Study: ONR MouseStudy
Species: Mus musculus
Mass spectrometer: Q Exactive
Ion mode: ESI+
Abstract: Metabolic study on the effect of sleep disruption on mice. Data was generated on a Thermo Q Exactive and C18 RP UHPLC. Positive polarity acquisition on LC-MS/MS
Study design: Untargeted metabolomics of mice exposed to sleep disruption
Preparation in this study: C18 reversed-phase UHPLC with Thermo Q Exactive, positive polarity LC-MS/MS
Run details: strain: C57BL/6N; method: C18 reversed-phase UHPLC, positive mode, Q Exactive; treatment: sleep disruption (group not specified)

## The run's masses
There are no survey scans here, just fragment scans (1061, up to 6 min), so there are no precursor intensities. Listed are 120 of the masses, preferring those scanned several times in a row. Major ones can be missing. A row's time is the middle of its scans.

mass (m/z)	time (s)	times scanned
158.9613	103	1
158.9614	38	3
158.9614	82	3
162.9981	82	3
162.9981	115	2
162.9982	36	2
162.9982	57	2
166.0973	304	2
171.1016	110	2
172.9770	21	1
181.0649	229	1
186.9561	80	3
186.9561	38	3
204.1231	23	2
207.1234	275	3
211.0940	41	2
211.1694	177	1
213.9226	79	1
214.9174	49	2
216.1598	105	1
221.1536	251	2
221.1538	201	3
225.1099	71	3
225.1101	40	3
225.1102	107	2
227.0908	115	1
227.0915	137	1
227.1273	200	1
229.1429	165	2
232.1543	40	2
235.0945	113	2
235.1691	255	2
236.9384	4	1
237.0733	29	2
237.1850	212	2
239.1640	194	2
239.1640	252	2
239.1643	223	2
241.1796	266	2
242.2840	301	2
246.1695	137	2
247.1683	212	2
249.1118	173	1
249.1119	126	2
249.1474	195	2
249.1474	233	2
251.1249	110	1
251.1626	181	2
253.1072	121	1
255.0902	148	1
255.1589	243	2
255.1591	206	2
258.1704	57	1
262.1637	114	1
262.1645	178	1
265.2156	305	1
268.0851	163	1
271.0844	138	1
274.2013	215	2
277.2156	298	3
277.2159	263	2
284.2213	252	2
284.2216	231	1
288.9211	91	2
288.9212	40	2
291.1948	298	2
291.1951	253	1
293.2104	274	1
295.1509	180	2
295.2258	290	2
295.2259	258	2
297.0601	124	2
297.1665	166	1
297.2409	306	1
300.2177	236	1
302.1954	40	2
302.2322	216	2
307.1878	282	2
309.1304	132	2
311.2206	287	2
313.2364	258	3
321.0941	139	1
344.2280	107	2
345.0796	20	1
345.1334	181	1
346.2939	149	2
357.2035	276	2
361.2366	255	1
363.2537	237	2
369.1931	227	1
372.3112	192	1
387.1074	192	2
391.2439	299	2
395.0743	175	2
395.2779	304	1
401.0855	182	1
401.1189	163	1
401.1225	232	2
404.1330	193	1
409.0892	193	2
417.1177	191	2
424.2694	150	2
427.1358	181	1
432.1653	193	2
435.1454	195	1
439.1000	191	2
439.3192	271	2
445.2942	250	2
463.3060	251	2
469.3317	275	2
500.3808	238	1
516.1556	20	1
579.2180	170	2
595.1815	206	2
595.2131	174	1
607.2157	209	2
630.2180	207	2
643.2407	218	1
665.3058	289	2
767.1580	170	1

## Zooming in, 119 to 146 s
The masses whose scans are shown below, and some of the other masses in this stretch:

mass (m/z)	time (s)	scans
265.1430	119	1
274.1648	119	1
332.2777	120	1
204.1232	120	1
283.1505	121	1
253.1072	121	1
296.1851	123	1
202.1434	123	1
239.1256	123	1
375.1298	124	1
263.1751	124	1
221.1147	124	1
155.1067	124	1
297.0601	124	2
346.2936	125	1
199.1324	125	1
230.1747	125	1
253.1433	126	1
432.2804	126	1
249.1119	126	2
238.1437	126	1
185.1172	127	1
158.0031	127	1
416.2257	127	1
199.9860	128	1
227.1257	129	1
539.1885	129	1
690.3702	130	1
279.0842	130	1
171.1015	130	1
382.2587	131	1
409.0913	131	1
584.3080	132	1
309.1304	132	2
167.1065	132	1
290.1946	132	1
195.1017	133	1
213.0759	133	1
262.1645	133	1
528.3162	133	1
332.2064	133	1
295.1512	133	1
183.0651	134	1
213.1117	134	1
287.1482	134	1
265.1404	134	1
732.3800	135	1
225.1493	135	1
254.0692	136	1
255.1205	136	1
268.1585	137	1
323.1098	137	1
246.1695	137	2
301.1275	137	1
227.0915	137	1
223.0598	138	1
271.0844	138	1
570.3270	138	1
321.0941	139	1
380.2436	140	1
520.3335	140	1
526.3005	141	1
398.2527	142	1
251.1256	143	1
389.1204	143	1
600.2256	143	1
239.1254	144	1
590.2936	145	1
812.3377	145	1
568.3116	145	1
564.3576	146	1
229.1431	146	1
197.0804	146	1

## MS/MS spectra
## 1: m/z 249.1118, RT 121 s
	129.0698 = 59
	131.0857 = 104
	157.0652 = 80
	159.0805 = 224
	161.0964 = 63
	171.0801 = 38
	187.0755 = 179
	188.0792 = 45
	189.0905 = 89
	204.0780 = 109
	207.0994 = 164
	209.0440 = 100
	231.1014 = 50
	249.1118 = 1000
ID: Composition C14H17O4+; not identified further. Confidence 1.00.
Peak assignments:
- 249.1118: C14H17O4+ precursor
- 231.1014: C14H15O3+ (loss of H2O)
- 204.0780: C12H12O3+•
- 189.0905: C12H13O2+ (loss of C2H4O2)
- 187.0755: C12H11O2+ (loss of C2H6O2)
- 171.0801: C12H11O+ (loss of C2H6O3)
- 161.0964: C11H13O+ (loss of C3H4O3)
- 159.0805: C11H11O+ (loss of C3H6O3)
- 157.0652: C11H9O+ (loss of C3H8O3)
- 131.0857: C10H11+
- 129.0698: C10H9+

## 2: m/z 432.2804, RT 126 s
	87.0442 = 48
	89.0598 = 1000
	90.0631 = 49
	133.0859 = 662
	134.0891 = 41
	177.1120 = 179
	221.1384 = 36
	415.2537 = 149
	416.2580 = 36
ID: [M+NH4]+ of C18H38O10, probably Nonaethylene glycol, OCCOCCOCCOCCOCCOCCOCCOCCOCCO. Confidence 0.88. Likely class: Organooxygen compounds.
Possible structures for C18H38O10 [M+NH4]+ (probability):
- Nonaethylene glycol, OCCOCCOCCOCCOCCOCCOCCOCCOCCO: 0.88
- other: 0.12
Peak assignments:
- 415.2537: C18H39O10+ (loss of NH3)
- 177.1120: C8H17O4+ (piece *CCOCCOCCOCCO)
- 133.0859: C6H13O3+ (piece *CCOCCOCCO)
- 89.0598: C4H9O2+ (piece *CCOCCO)
- 87.0442: C4H7O2+

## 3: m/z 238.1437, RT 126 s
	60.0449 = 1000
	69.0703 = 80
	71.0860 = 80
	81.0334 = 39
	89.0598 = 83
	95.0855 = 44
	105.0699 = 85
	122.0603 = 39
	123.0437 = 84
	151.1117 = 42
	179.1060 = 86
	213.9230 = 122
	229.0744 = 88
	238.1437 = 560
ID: Composition C13H20NO3+; not identified further. Confidence 0.99.
Peak assignments:
- 238.1437: C13H20NO3+ precursor
- 179.1060: C11H15O2+ (loss of C2H5NO)
- 151.1117: C10H15O+ (loss of C3H5NO2)
- 123.0437: C7H7O2+
- 105.0699: C8H9+
- 95.0855: C7H11+
- 71.0860: C5H11+
- 69.0703: C5H9+
- 60.0449: C2H6NO+

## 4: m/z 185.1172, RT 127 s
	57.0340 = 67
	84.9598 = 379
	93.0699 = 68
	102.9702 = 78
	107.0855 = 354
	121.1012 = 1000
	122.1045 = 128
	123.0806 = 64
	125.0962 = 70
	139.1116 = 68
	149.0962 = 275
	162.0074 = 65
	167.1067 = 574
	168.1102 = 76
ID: Composition C10H17O3+; not identified further. Confidence 1.00.
Peak assignments:
- 167.1067: C10H15O2+ (loss of H2O)
- 149.0962: C10H13O+ (loss of 2 H2O)
- 139.1116: C9H15O+ (loss of CH2O2)
- 125.0962: C8H13O+ (loss of C2H4O2)
- 123.0806: C8H11O+ (loss of C2H6O2)
- 121.1012: C9H13+ (loss of CH2O2 + H2O)
- 107.0855: C8H11+ (loss of C2H6O3)
- 93.0699: C7H9+ (loss of C3H8O3)
- 57.0340: C3H5O+

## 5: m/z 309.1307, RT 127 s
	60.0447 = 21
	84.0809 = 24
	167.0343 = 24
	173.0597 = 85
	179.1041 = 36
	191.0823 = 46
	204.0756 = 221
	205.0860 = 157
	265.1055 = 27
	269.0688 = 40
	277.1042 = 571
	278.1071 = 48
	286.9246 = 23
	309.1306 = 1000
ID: Ion formula probably C14H22NaO6+. Confidence 0.71.
Peak assignments:
- 309.1306: C14H22NaO6+ precursor
- 277.1042: C13H18NaO5+ (loss of CH4O)
- 205.0860: C12H13O3+
- 204.0756: C10H13NaO3+•
- 179.1041: C9H16NaO2+
- 173.0597: C11H9O2+
- 167.0343: C8H7O4+

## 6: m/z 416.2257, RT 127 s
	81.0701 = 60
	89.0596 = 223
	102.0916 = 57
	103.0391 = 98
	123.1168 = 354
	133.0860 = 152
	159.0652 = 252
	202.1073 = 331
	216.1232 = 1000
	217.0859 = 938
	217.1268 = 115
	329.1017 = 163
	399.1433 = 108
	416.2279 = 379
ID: Ion formula probably C20H34NO8+. This scan alone may not settle the call. Confidence 0.75.
Peak assignments:
- 416.2279: C20H34NO8+ precursor
- 217.0859: C13H13O3+
- 216.1232: C10H18NO4+
- 202.1073: C9H16NO4+
- 159.0652: C7H11O4+
- 133.0860: C6H13O3+
- 123.1168: C9H15+
- 103.0391: C4H7O3+
- 89.0596: C4H9O2+
- 81.0701: C6H9+

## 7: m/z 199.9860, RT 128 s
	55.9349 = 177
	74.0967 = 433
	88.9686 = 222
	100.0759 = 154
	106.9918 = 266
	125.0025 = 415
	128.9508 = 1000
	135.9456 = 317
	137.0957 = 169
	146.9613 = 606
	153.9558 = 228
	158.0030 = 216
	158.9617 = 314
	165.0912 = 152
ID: Reads as inorganic or metal-containing ion. Confidence 0.80.

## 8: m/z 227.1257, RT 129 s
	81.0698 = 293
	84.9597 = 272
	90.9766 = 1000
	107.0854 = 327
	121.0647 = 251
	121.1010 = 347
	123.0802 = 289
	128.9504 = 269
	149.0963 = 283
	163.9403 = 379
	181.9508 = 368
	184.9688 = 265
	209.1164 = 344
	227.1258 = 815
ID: Ion formula probably C10H20NaO4+. The call may need more than this one scan.

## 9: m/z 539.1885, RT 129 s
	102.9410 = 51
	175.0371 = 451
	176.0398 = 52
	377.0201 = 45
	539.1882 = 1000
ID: Tentatively COc1cc(C(O)C(CO)Oc2ccc(C(O)C(CO)c3ccc(O)c(OC)c3)cc2OC)ccc1O or a related isomer (C27H32O10, [M+Na]+). This scan alone may not settle the call. Confidence 0.51.
Possible structures for C27H32O10 [M+Na]+ (probability):
- COc1cc(C(O)C(CO)Oc2ccc(C(O)C(CO)c3ccc(O)c(OC)c3)cc2OC)ccc1O: 0.37
- other: 0.63
Peak assignments:
- 539.1882: C27H32NaO10+ precursor
- 175.0371: C8H8NaO3+

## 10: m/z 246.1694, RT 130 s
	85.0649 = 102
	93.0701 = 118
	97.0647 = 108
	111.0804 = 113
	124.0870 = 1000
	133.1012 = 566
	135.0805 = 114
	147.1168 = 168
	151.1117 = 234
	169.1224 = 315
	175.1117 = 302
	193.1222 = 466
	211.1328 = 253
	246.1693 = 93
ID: Ion C12H24NO4+, likely [M+NH4]+ of C12H20O4; structure open. Confidence 0.96.
Peak assignments:
- 246.1693: C12H24NO4+ precursor
- 211.1328: C12H19O3+ (loss of H2O + NH3)
- 193.1222: C12H17O2+ (loss of 2 H2O + NH3)
- 175.1117: C12H15O+
- 169.1224: C10H17O2+ (loss of C2H7NO2)
- 151.1117: C10H15O+
- 147.1168: C11H15+
- 135.0805: C9H11O+
- 133.1012: C10H13+
- 111.0804: C7H11O+
- 97.0647: C6H9O+
- 93.0701: C7H9+
- 85.0649: C5H9O+

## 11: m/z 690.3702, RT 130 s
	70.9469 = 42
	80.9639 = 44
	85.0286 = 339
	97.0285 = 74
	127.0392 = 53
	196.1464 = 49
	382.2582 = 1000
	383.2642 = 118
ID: By mass alone: 85.0286 C4H5O2+. Formula candidates: C33H56NO14+ 0.34. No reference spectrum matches.

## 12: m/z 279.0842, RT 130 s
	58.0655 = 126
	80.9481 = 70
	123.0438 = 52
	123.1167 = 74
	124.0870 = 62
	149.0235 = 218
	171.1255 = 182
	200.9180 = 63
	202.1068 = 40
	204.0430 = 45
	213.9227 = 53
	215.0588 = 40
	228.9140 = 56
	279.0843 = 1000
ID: By mass alone: 123.1167 C9H15+, 58.0655 C3H8N+. No confident formula. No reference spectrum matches.

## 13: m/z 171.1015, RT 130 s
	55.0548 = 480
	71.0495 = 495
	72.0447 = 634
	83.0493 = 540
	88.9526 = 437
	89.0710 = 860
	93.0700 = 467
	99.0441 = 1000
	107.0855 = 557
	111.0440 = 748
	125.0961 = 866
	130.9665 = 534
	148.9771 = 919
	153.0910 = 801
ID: Ion C9H15O3+, likely [M+H]+ of C9H14O3; structure open. Confidence 0.92.
Peak assignments:
- 153.0910: C9H13O2+ (loss of H2O)
- 125.0961: C8H13O+ (loss of CH2O2)
- 111.0440: C6H7O2+ (loss of C3H8O)
- 107.0855: C8H11+ (loss of CH2O2 + H2O)
- 99.0441: C5H7O2+ (loss of C4H8O)
- 93.0700: C7H9+ (loss of C2H6O3)
- 83.0493: C5H7O+ (loss of C4H8O2)
- 71.0495: C4H7O+
- 55.0548: C4H7+

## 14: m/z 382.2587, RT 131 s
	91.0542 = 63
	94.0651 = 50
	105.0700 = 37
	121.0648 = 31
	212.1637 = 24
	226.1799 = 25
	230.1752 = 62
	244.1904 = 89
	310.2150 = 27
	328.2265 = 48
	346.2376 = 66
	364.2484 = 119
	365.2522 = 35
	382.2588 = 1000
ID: Composition C21H36NO5+; not identified further. Confidence 1.00.
Peak assignments:
- 382.2588: C21H36NO5+ precursor
- 364.2484: C21H34NO4+ (loss of H2O)
- 346.2376: C21H32NO3+ (loss of 2 H2O)
- 328.2265: C21H30NO2+ (loss of 3 H2O)
- 310.2150: C21H28NO+
- 244.1904: C13H26NO3+
- 230.1752: C12H24NO3+
- 226.1799: C13H24NO2+
- 212.1637: C12H22NO2+
- 121.0648: C8H9O+
- 105.0700: C8H9+
- 94.0651: C6H8N+
- 91.0542: C7H7+

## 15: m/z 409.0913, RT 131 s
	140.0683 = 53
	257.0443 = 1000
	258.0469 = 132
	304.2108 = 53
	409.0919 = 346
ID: Formula candidates: C20H17ClF3N2O2+ 0.09. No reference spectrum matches.

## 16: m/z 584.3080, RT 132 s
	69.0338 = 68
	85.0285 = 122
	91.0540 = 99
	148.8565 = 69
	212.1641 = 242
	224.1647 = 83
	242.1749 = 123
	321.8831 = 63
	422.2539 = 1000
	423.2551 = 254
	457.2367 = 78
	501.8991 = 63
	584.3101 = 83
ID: Mass differences fit C6H10O5 to 422.2539. By mass alone: 91.0540 C7H7+, 85.0285 C4H5O2+, 69.0338 C4H5O+. No confident formula. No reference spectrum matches.

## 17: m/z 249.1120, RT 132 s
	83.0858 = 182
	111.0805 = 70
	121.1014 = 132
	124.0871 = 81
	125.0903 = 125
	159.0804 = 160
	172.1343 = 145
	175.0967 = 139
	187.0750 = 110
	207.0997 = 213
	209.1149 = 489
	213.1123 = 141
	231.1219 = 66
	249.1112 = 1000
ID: Ion formula probably C14H17O4+.

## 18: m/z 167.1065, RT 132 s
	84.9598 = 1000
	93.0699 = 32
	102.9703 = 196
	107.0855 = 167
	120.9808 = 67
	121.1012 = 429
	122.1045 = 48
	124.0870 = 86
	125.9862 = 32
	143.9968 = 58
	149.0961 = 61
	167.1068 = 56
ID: Composition C10H15O2+; not identified further. This scan alone may not settle the call. Some main peaks are unassigned, so the spectrum may be mixed.

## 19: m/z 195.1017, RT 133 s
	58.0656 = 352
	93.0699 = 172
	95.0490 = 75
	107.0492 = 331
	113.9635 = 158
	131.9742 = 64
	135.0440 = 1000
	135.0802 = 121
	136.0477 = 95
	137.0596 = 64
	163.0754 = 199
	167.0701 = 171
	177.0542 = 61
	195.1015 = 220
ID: Ion C11H15O3+, likely [M+H]+ of C11H14O3; structure open. Confidence 0.91.
Peak assignments:
- 195.1015: C11H15O3+ precursor
- 167.0701: C9H11O3+ (loss of C2H4)
- 163.0754: C10H11O2+ (loss of CH4O)
- 137.0596: C8H9O2+ (loss of C3H6O)
- 135.0802: C9H11O+ (loss of C2H4O2)
- 135.0440: C8H7O2+ (loss of C3H8O)
- 107.0492: C7H7O+ (loss of C4H8O2)
- 95.0490: C6H7O+
- 93.0699: C7H9+

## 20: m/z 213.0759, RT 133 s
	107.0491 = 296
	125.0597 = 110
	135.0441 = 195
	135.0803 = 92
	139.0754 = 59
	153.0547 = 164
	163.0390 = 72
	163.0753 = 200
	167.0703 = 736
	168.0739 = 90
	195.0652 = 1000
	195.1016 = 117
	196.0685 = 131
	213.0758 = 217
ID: Ion C10H13O5+, likely [M+H]+ of C10H12O5; structure open. Confidence 0.94.
Peak assignments:
- 213.0758: C10H13O5+ precursor
- 195.0652: C10H11O4+ (loss of H2O)
- 167.0703: C9H11O3+ (loss of CH2O2)
- 163.0390: C9H7O3+
- 153.0547: C8H9O3+ (loss of C2H4O2)
- 139.0754: C8H11O2+ (loss of C2H2O3)
- 135.0803: C9H11O+ (loss of CH2O4)
- 135.0441: C8H7O2+ (loss of C2H6O3)
- 125.0597: C7H9O2+ (loss of C3H4O3)
- 107.0491: C7H7O+

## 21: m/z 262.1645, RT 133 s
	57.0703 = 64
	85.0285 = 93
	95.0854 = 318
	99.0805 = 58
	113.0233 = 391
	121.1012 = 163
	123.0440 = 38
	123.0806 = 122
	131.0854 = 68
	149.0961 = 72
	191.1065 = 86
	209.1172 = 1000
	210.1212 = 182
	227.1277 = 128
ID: Ion C12H24NO5+, likely [M+NH4]+ of C12H20O5; structure open. Confidence 0.98.
Peak assignments:
- 227.1277: C12H19O4+ (loss of H2O + NH3)
- 209.1172: C12H17O3+ (loss of 2 H2O + NH3)
- 191.1065: C12H15O2+
- 149.0961: C10H13O+
- 131.0854: C10H11+
- 123.0806: C8H11O+
- 121.1012: C9H13+
- 113.0233: C5H5O3+
- 99.0805: C6H11O+
- 95.0854: C7H11+
- 85.0285: C4H5O2+
- 57.0703: C4H9+

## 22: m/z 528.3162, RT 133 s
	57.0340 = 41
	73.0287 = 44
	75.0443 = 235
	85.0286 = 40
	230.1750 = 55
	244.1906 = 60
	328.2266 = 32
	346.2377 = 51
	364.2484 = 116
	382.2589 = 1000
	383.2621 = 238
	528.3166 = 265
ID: Ion C27H46NO9+, likely [M+H]+ of C27H45NO9; structure open. Confidence 0.91.
Peak assignments:
- 528.3166: C27H46NO9+ precursor
- 382.2589: C21H36NO5+
- 364.2484: C21H34NO4+
- 346.2377: C21H32NO3+
- 244.1906: C13H26NO3+
- 230.1750: C12H24NO3+
- 85.0286: C4H5O2+
- 75.0443: C3H7O2+
- 73.0287: C3H5O2+
- 57.0340: C3H5O+

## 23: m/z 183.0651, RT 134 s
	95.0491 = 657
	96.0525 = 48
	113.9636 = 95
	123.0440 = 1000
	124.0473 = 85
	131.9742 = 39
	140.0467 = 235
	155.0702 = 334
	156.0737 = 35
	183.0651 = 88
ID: C9H10O4, seen as [M+H]+. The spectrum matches Syringaldehyde, COc1cc(C=O)cc(OC)c1O (MSI level 2). Compound class: Phenols.
Peak assignments:
- 183.0651: C9H11O4+ precursor
- 155.0702: C8H11O3+ (loss of CO)
- 140.0467: C7H8O3+•
- 123.0440: C7H7O2+ (loss of C2H4O2)
- 95.0491: C6H7O+ (loss of C3H4O3)

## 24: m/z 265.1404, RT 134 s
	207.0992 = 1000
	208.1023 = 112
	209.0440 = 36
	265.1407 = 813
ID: Ion formula probably C13H22NaO4+. Confidence 0.74.
Peak assignments:
- 265.1407: C13H22NaO4+ precursor
- 207.0992: C10H16NaO3+ (loss of C3H6O)

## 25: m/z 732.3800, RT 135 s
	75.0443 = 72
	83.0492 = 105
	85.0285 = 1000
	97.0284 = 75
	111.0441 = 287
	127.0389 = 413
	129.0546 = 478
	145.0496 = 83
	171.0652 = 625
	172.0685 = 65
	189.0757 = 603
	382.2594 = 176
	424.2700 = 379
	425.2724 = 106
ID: Ion formula probably C35H58NO15+. Confidence 0.78.
Peak assignments:
- 424.2700: C23H38NO6+
- 382.2594: C21H36NO5+
- 189.0757: C8H13O5+
- 171.0652: C8H11O4+
- 145.0496: C6H9O4+
- 129.0546: C6H9O3+
- 127.0389: C6H7O3+
- 111.0441: C6H7O2+
- 97.0284: C5H5O2+
- 85.0285: C4H5O2+
- 83.0492: C5H7O+
- 75.0443: C3H7O2+

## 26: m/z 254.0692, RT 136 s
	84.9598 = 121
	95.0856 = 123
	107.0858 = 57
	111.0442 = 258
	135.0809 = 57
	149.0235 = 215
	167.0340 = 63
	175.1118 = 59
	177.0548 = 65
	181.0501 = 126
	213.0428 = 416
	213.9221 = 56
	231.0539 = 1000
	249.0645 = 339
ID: By mass alone: 135.0809 C9H11O+, 107.0858 C8H11+, 95.0856 C7H11+. No confident formula. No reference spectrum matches.

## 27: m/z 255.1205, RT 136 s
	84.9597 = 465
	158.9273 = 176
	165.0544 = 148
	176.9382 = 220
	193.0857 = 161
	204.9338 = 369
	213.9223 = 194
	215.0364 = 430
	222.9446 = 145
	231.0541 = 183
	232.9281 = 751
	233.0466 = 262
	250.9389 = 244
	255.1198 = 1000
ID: Reads as inorganic or metal-containing ion. This scan alone may not settle the call. Confidence 0.73.

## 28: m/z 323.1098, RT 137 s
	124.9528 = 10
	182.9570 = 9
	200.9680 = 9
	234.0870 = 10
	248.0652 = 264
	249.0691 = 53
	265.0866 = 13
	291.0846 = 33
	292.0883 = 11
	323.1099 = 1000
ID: Ion formula probably C14H20NaO7+. Confidence 0.74.
Possible structures for C14H20O7 [M+Na]+ (probability):
- 3,4-dimethoxy-2,5-bis(methoxymethoxy)-6-methylbenzaldehyde, COCOc1c(C)c(C=O)c(OCOC)c(OC)c1OC: 0.14
- other: 0.86
Peak assignments:
- 323.1099: C14H20NaO7+ precursor
- 291.0846: C13H16NaO6+ (loss of CH4O)
- 248.0652: C11H13NaO5+•

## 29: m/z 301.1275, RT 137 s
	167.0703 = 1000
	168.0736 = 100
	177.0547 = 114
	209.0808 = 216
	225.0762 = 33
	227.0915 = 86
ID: Ion formula probably C14H21O7+. Confidence 0.73.
Possible structures for C14H20O7 [M+H]+ (probability):
- COc1cc(CCC(=O)OCC(O)CO)cc(OC)c1O (in silico): 0.11
- other: 0.89
Peak assignments:
- 227.0915: C11H15O5+ (loss of C3H6O2)
- 209.0808: C11H13O4+ (loss of C3H8O3)
- 167.0703: C9H11O3+

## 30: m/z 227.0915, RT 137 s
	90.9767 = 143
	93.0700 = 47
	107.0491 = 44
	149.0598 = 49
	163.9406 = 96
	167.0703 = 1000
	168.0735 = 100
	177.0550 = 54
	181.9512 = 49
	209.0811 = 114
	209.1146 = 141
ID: Ion C11H15O5+, likely [M+H]+ of C11H14O5; structure open. This scan alone may not settle the call. Confidence 0.92.
Peak assignments:
- 209.0811: C11H13O4+ (loss of H2O)
- 177.0550: C10H9O3+
- 167.0703: C9H11O3+ (loss of C2H4O2)
- 149.0598: C9H9O2+ (loss of C2H6O3)
- 107.0491: C7H7O+
- 93.0700: C7H9+

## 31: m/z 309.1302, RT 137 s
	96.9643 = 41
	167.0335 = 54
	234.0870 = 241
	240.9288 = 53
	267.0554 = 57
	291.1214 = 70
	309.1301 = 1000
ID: Ion formula probably C14H22NaO6+. Confidence 0.73.
Possible structures for C14H22O6 [M+Na]+ (probability):
- COc1cc(CCCO)cc(OC)c1OC(CO)CO: 0.13
- other: 0.87
Peak assignments:
- 309.1301: C14H22NaO6+ precursor
- 291.1214: C14H20NaO5+ (loss of H2O)
- 234.0870: C11H15NaO4+•
- 167.0335: C8H7O4+

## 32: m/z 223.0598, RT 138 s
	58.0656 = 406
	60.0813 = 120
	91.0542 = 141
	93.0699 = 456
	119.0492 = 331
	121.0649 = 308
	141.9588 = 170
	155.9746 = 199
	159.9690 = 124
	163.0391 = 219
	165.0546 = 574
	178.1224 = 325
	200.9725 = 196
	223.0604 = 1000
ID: Ion formula probably C11H11O5+. Confidence 0.70.
Peak assignments:
- 223.0604: C11H11O5+ precursor
- 165.0546: C9H9O3+ (loss of C2H2O2)
- 163.0391: C9H7O3+ (loss of C2H4O2)
- 121.0649: C8H9O+
- 119.0492: C8H7O+
- 93.0699: C7H9+
- 91.0542: C7H7+

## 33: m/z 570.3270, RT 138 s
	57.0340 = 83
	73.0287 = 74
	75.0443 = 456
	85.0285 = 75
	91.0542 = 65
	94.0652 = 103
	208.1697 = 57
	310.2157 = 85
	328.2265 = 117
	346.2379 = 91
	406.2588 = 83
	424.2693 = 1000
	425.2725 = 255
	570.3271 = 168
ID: Ion C29H48NO10+, likely [M+H]+ of C29H47NO10; structure open. Confidence 0.88.
Peak assignments:
- 570.3271: C29H48NO10+ precursor
- 424.2693: C23H38NO6+
- 406.2588: C23H36NO5+
- 346.2379: C21H32NO3+
- 328.2265: C21H30NO2+
- 310.2157: C21H28NO+
- 208.1697: C13H22NO+
- 94.0652: C6H8N+
- 91.0542: C7H7+
- 85.0285: C4H5O2+
- 75.0443: C3H7O2+
- 73.0287: C3H5O2+
- 57.0340: C3H5O+

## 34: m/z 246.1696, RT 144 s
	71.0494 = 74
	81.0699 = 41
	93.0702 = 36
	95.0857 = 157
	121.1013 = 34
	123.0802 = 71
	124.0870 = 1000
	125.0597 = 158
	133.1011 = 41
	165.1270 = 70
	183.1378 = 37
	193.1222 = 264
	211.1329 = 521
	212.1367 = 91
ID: Ion C12H24NO4+, likely [M+NH4]+ of C12H20O4; structure open. Confidence 0.97.
Peak assignments:
- 211.1329: C12H19O3+ (loss of H2O + NH3)
- 193.1222: C12H17O2+ (loss of 2 H2O + NH3)
- 165.1270: C11H17O+
- 133.1011: C10H13+
- 125.0597: C7H9O2+
- 123.0802: C8H11O+
- 95.0857: C7H11+
- 81.0699: C6H9+
- 71.0494: C4H7O+

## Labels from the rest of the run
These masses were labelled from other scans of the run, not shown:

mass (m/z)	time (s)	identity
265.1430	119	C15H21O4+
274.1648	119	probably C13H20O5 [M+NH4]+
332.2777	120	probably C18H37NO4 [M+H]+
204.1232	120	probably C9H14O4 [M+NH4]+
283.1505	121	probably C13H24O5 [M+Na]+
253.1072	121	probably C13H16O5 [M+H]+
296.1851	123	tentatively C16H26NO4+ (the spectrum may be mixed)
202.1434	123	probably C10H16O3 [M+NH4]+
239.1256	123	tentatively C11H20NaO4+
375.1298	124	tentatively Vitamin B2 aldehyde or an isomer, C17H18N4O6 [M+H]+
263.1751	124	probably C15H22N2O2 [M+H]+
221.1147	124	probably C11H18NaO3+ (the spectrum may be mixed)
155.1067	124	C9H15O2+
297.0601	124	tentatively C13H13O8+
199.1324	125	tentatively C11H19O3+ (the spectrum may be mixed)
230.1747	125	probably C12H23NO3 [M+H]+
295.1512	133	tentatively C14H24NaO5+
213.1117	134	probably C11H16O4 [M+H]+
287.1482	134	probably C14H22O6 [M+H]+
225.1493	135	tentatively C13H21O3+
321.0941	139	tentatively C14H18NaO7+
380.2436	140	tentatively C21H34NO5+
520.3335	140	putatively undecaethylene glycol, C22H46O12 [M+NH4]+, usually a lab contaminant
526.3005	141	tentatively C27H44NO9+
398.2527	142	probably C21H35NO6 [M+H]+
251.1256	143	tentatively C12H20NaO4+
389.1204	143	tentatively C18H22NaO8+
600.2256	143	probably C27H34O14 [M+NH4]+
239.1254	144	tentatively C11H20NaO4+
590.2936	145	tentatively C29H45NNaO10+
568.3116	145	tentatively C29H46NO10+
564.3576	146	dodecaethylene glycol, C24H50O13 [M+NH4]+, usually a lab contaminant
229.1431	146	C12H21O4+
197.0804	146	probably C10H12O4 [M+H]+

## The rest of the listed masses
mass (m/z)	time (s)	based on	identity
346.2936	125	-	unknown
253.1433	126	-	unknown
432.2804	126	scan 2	likely Nonaethylene glycol, C18H38O10 [M+NH4]+, usually a lab contaminant
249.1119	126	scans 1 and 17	C14H17O4+
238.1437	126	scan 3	C13H20NO3+
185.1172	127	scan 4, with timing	probably [M+H]+ of the molecule that gives 202.1434 (C10H16O3)
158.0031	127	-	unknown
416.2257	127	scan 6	tentatively C20H34NO8+
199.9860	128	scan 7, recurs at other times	probably an inorganic or metal-containing ion (perhaps background, or a peak's tail)
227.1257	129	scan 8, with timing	tentatively C10H20NaO4+, though it may just be [M+H-H2O]+ of the molecule that gives 262.1645 (C12H20O5)
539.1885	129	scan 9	tentatively COc1cc(C(O)C(CO)Oc2ccc(C(O)C(CO)c3ccc(O)c(OC)c3)cc2OC)ccc1O or an isomer, C27H32O10 [M+Na]+
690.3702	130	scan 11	unknown
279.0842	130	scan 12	unknown
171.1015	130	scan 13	probably C9H14O3 [M+H]+
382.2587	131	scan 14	C21H36NO5+
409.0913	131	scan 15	unknown
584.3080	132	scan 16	unknown
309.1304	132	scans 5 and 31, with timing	probably [M+Na]+ of the molecule that gives 287.1482 (C14H22O6)
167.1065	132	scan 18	probably C10H15O2+ (the spectrum may be mixed)
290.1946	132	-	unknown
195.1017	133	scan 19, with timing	probably [M+H-H2O]+ of the molecule that gives 213.1117 (C11H16O4)
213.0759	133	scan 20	probably C10H12O5 [M+H]+
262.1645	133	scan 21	probably C12H20O5 [M+NH4]+
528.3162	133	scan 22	probably C27H45NO9 [M+H]+
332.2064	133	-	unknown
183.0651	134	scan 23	putatively Syringaldehyde, C9H10O4 [M+H]+
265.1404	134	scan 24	tentatively C13H22NaO4+
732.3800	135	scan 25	tentatively C35H58NO15+
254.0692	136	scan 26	unknown
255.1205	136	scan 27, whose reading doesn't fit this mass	unknown
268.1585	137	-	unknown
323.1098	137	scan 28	tentatively C14H20NaO7+
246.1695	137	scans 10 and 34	probably C12H20O4 [M+NH4]+
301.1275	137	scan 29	tentatively C14H21O7+
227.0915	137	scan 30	probably C11H14O5 [M+H]+
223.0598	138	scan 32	tentatively C11H11O5+
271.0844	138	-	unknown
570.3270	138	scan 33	probably C29H47NO10 [M+H]+
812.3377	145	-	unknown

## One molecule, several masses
- At 123 s, 2 masses probably come from one molecule, C10H16O3: 202.1434 [M+NH4]+ and 185.1172 [M+H]+.
- At 134 s, 2 masses probably come from one molecule, C11H16O4: 213.1117 [M+H]+ and 195.1017 [M+H-H2O]+.
- At 134 s, 2 masses probably come from one molecule, C14H22O6: 287.1482 [M+H]+ and 309.1304 [M+Na]+.